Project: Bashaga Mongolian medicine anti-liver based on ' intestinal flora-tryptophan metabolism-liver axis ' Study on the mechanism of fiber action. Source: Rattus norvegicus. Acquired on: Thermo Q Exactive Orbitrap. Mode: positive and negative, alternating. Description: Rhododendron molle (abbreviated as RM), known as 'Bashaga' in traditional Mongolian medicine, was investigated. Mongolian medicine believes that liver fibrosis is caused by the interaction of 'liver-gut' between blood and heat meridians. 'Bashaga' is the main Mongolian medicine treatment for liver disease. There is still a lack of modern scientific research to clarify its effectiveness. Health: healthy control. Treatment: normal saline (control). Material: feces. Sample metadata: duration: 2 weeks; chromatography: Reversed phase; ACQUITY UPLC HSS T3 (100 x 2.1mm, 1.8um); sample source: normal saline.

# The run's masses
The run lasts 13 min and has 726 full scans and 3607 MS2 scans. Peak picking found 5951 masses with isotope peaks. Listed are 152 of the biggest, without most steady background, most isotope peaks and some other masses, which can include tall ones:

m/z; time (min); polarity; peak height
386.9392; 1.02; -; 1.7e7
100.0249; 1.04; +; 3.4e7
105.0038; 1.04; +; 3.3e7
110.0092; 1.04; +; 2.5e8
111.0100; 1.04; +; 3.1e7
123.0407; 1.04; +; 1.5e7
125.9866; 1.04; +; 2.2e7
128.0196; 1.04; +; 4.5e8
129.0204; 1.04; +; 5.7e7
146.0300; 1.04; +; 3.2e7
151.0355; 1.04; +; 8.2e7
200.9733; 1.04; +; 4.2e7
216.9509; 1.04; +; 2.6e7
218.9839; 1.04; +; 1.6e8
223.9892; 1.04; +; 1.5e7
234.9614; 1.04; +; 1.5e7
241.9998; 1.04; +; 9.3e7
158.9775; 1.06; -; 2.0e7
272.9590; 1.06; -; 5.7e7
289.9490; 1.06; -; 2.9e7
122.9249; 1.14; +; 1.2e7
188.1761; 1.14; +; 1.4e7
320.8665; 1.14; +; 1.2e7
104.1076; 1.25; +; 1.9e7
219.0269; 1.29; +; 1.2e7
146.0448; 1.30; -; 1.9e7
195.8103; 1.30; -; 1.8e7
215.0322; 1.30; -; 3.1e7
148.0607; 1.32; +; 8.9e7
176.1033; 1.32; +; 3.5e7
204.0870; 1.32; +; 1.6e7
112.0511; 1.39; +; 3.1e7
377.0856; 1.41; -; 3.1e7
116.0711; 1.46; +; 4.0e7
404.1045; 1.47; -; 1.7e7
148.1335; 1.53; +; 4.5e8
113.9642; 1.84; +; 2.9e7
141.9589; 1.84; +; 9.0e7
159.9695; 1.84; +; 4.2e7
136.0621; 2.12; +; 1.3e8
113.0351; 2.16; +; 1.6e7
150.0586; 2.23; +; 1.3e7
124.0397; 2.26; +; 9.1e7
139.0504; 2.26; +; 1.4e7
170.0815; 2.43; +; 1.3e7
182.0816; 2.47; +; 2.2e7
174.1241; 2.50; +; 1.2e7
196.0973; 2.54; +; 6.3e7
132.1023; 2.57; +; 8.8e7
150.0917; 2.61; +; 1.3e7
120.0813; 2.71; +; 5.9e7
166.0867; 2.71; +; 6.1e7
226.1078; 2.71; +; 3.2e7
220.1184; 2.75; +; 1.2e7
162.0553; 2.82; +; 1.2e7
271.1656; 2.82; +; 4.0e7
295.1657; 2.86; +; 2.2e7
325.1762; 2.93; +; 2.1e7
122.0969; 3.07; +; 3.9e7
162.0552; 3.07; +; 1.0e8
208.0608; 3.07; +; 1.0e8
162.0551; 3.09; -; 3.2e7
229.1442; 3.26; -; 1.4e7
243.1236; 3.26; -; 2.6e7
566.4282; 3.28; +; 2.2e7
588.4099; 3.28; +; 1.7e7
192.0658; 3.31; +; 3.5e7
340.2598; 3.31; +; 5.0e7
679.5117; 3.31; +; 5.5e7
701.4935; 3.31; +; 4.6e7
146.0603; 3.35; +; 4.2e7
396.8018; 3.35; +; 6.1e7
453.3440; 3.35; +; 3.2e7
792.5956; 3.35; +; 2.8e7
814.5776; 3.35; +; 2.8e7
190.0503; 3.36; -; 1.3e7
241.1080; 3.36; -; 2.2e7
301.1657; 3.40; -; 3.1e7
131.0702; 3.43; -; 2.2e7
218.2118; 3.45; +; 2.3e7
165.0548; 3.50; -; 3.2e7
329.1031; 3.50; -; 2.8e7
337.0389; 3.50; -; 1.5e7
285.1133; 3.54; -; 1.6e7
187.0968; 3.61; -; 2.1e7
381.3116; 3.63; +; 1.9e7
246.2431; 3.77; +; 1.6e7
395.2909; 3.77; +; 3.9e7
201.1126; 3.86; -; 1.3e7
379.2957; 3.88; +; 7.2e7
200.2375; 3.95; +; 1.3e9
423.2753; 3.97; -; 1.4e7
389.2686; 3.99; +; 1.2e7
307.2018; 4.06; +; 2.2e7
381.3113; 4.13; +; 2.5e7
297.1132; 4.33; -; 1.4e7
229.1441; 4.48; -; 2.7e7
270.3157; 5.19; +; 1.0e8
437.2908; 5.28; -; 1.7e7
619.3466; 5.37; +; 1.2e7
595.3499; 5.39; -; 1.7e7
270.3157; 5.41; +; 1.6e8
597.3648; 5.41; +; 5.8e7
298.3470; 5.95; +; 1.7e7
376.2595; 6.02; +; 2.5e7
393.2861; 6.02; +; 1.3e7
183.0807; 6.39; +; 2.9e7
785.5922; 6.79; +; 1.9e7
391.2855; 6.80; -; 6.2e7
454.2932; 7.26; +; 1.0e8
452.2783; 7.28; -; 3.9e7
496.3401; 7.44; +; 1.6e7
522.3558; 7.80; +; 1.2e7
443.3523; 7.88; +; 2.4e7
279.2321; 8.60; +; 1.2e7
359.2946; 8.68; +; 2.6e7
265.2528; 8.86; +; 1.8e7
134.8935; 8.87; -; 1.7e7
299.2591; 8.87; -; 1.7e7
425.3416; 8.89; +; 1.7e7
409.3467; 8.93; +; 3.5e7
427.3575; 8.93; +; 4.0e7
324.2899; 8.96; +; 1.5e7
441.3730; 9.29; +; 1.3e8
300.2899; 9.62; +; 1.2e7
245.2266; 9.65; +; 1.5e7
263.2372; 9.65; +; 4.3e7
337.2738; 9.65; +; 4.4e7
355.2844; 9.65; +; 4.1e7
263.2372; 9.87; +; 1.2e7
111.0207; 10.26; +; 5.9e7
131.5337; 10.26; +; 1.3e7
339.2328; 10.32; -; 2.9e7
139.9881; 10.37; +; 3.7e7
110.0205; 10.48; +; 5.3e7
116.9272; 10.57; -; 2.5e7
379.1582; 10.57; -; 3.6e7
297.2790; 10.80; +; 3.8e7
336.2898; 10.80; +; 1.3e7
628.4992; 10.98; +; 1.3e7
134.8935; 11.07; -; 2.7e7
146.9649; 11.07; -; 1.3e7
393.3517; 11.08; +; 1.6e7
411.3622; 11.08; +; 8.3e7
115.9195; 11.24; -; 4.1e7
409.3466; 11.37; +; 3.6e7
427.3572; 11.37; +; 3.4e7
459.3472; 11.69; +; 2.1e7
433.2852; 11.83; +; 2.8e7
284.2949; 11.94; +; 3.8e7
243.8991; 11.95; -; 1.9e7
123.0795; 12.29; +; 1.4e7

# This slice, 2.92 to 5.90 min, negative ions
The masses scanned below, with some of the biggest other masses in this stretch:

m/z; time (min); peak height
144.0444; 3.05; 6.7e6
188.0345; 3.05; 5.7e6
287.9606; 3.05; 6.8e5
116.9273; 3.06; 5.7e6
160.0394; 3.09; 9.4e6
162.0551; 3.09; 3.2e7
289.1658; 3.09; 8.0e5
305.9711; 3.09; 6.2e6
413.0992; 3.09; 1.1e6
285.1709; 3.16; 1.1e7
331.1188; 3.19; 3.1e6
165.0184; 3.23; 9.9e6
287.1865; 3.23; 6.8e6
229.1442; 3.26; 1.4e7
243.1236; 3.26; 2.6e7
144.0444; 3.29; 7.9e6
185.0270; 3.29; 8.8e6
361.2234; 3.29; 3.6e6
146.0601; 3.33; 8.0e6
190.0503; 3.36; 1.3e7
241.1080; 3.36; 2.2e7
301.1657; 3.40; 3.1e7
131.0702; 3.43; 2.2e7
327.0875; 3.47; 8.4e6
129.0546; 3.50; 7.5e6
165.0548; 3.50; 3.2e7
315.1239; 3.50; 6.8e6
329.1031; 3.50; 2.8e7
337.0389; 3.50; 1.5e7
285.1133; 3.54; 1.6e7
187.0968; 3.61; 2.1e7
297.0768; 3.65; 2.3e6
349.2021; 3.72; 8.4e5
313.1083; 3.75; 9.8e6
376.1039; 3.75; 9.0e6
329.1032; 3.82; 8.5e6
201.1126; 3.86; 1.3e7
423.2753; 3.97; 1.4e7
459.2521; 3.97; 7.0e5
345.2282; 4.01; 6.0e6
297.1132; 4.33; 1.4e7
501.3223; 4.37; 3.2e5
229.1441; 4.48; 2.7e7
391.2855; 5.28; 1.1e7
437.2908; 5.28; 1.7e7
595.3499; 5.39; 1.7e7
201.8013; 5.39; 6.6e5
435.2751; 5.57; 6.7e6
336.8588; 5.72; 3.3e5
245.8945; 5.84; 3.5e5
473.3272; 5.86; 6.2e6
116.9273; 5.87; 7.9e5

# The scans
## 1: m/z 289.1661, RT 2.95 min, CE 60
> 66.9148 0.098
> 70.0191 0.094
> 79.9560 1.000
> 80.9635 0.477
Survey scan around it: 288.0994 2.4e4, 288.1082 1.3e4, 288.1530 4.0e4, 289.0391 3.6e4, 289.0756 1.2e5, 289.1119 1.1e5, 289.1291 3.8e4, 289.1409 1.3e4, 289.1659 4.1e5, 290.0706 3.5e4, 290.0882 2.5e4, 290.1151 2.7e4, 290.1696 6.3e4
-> Best ion formula, uncertain: C14H25O6-. Some main peaks are unassigned, so the spectrum may be mixed.

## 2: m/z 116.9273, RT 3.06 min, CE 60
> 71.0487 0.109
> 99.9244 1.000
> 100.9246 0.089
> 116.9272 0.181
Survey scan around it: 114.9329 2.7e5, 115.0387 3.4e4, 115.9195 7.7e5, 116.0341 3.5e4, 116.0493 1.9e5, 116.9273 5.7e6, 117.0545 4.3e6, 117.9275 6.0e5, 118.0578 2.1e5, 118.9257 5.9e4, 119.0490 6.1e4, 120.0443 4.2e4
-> Reads as inorganic or metal-containing ion.

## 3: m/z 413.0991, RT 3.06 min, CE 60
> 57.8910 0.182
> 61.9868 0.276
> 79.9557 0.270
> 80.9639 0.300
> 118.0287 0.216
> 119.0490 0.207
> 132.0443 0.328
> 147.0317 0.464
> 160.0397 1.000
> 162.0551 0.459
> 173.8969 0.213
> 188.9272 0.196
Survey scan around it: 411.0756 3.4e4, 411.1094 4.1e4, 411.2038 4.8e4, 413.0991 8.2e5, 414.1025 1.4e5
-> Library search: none. Candidate ion formulas, none certain: C20H22BrN4O-, score 0.20.

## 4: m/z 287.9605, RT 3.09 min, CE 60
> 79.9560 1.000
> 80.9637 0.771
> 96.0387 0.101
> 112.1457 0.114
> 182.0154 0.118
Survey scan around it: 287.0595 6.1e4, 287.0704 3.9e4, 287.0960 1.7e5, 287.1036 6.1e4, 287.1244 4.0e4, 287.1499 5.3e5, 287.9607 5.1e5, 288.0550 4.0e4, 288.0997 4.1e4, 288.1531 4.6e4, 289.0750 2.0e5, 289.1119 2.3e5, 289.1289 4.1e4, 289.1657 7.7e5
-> Reads as inorganic or metal-containing ion.

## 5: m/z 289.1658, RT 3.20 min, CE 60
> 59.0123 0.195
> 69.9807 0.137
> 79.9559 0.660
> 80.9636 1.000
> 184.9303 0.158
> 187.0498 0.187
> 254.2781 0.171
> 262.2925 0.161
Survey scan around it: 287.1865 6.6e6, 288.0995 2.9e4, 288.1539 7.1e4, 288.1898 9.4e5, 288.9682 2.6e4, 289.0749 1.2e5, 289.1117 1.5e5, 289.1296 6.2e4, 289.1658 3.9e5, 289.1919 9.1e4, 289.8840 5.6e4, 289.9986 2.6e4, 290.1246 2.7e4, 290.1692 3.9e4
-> Best ion formula, uncertain: C14H25O6-. A better scan would help confirm this. Some main peaks are unassigned, so the spectrum may be mixed. The spectrum may be mixed.

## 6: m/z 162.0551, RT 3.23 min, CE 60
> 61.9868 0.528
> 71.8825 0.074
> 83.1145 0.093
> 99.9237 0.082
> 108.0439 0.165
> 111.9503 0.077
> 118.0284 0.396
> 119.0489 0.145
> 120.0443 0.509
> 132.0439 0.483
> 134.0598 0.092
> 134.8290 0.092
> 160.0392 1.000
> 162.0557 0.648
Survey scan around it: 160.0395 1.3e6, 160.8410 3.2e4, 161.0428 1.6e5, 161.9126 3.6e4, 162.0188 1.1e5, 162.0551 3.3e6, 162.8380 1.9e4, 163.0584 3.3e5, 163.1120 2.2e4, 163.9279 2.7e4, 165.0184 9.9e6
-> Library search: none. No formula scored well. Neutral losses: C2H2O to 120.0443, HNCO to 119.0489.

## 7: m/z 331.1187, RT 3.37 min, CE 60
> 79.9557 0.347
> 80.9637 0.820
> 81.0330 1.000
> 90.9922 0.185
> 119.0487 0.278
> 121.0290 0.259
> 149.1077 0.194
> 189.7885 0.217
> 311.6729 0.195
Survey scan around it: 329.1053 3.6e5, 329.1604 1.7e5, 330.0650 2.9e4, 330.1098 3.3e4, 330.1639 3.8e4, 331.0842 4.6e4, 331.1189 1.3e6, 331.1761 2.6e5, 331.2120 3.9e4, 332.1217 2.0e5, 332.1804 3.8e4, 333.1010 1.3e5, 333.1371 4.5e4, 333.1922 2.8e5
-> Best ion formula, uncertain: C18H19O6-. This ion alone may not settle the call. Some main peaks are unassigned, so the spectrum may be mixed.

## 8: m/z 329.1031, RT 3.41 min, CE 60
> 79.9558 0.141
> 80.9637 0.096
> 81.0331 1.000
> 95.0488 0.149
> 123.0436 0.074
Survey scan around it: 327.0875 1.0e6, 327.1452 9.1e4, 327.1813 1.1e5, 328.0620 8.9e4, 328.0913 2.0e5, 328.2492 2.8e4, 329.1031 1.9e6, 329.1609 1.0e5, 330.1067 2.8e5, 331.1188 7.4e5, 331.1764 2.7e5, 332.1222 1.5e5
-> Best ion formula, uncertain: C18H17O6-. A better scan would help confirm this.

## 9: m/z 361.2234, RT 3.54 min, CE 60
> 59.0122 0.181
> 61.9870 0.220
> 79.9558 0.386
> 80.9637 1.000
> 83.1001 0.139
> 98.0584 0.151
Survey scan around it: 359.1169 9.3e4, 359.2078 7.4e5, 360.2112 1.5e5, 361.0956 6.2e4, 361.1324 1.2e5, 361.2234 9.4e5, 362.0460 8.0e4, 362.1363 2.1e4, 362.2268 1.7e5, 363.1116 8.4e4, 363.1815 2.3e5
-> Best ion formula, uncertain: C18H33O7-. This ion alone may not settle the call. Some main peaks are unassigned, so the spectrum may be mixed.

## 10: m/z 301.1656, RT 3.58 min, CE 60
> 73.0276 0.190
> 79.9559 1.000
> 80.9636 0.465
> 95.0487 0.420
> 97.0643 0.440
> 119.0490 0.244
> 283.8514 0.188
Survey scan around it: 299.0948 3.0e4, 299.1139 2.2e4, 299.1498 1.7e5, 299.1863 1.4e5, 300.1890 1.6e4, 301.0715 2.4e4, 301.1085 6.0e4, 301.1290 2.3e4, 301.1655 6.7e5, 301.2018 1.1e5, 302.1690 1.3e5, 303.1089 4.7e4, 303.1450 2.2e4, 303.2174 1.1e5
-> The ion is C15H25O6-. A better scan would help confirm this. Some main peaks are unassigned, so the spectrum may be mixed.

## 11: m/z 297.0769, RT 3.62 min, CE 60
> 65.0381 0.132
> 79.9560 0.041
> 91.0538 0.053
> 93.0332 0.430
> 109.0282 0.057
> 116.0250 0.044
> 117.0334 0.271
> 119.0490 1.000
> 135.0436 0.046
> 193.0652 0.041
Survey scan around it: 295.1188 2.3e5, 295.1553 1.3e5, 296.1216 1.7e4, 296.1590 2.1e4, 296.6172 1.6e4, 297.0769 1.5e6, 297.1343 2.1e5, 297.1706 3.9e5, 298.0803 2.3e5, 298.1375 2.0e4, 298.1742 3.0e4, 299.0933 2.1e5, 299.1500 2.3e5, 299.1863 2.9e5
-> Best ion formula, uncertain: C17H13O5-. This ion alone may not settle the call.

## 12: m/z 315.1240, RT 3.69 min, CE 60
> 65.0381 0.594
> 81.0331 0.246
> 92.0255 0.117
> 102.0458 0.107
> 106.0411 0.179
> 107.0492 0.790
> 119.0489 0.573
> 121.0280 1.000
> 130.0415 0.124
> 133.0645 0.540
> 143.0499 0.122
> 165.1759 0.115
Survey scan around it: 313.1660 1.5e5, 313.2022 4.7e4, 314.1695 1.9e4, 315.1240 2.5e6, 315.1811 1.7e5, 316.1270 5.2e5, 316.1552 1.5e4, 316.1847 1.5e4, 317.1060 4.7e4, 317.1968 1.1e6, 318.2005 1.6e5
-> The ion is C18H19O5-.

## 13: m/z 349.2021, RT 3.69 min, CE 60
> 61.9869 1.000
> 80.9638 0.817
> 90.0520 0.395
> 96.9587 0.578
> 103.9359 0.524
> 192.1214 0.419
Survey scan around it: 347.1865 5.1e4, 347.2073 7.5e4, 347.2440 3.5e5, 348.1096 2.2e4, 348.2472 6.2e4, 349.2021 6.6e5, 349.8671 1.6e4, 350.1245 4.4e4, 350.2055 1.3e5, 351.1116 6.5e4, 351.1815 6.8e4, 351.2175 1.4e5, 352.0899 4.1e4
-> Best ion formula, uncertain: C20H29O5-. A better scan would help confirm this. Some main peaks are unassigned, so the spectrum may be mixed.

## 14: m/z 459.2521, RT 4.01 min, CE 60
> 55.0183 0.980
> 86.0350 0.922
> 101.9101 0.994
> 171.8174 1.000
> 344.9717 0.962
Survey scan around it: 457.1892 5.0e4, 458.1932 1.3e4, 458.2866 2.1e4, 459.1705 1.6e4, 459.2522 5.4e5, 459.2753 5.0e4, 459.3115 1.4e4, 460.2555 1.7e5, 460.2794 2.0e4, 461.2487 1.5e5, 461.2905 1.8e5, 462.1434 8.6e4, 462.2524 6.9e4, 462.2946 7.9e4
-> Best ion formula, uncertain: C24H40ClO6-. This ion alone may not settle the call. Some main peaks are unassigned, so the spectrum may be mixed.

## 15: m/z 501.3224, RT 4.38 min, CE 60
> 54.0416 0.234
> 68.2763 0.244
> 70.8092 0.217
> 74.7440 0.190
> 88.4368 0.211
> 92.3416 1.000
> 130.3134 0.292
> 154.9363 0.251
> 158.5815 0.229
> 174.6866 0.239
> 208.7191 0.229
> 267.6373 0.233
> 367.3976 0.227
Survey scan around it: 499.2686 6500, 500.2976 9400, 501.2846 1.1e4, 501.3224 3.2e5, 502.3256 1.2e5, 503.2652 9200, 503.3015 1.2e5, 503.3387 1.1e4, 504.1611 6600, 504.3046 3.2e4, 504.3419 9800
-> Best ion formula, uncertain: C30H45O6-. Some main peaks are unassigned, so the spectrum may be mixed.

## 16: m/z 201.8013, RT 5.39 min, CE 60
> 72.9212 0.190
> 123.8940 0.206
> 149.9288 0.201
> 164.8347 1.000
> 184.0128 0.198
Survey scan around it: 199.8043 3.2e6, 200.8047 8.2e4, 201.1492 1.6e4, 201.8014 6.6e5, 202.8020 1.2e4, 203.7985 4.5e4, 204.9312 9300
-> Reads as inorganic or metal-containing ion.

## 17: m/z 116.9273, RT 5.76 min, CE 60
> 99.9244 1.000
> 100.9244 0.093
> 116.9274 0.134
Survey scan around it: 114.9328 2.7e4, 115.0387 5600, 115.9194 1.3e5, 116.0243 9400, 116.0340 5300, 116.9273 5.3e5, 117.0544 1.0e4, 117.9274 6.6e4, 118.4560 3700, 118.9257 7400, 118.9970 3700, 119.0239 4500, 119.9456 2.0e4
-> Reads as inorganic or metal-containing ion.

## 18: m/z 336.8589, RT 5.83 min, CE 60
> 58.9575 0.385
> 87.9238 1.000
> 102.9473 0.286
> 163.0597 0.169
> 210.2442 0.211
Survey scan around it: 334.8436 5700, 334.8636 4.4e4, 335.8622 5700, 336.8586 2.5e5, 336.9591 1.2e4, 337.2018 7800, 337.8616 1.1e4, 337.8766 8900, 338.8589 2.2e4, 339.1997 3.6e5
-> Reads as inorganic or metal-containing ion.

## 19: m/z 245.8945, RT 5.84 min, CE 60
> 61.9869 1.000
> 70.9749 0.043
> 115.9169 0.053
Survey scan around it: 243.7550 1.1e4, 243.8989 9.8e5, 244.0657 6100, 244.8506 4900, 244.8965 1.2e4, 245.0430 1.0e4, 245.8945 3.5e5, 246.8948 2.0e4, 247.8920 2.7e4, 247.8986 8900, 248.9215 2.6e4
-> Reads as inorganic or metal-containing ion.

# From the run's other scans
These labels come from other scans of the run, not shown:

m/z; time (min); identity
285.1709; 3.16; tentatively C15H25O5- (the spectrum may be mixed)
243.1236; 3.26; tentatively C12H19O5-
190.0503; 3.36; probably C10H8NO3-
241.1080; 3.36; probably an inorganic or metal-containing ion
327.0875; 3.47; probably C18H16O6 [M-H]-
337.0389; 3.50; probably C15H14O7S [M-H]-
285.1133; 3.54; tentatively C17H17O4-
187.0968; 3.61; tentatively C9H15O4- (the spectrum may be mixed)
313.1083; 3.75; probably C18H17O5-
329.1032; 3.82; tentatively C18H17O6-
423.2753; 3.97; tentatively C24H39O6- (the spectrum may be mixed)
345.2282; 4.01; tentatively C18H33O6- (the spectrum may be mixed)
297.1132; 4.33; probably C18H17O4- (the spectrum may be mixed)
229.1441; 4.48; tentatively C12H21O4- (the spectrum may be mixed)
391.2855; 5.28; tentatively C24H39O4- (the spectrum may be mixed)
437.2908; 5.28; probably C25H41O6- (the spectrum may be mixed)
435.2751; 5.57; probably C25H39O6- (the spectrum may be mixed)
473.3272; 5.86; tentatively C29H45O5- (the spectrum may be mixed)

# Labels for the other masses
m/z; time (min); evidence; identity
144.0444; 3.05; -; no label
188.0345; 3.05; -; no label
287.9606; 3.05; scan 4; probably an inorganic or metal-containing ion
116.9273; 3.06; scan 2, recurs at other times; probably an inorganic or metal-containing ion (perhaps background, or a peak's tail)
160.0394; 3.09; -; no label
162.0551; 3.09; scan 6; no label
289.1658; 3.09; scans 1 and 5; tentatively C14H25O6- (the spectrum may be mixed)
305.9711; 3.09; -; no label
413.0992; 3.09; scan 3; no label
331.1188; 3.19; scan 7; tentatively C18H19O6- (the spectrum may be mixed)
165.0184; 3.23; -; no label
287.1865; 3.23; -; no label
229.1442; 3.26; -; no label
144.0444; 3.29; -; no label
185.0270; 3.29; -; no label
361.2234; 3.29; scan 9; tentatively C18H33O7- (the spectrum may be mixed)
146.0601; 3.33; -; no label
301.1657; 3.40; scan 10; probably C15H25O6- (the spectrum may be mixed)
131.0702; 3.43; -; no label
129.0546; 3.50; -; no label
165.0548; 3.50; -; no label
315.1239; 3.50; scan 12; probably C18H19O5-
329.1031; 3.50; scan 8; tentatively C18H17O6-
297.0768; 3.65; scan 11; tentatively C17H13O5-
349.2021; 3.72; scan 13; tentatively C20H29O5- (the spectrum may be mixed)
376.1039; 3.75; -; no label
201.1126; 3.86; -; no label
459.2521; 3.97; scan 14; tentatively C24H40ClO6- (the spectrum may be mixed)
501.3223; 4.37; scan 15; tentatively C30H45O6- (the spectrum may be mixed)
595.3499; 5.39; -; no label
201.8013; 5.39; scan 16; probably an inorganic or metal-containing ion
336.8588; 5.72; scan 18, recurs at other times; probably an inorganic or metal-containing ion (perhaps background, or a peak's tail)
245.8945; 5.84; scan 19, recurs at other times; probably an inorganic or metal-containing ion (perhaps background, or a peak's tail)
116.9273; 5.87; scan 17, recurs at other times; probably an inorganic or metal-containing ion (perhaps background, or a peak's tail)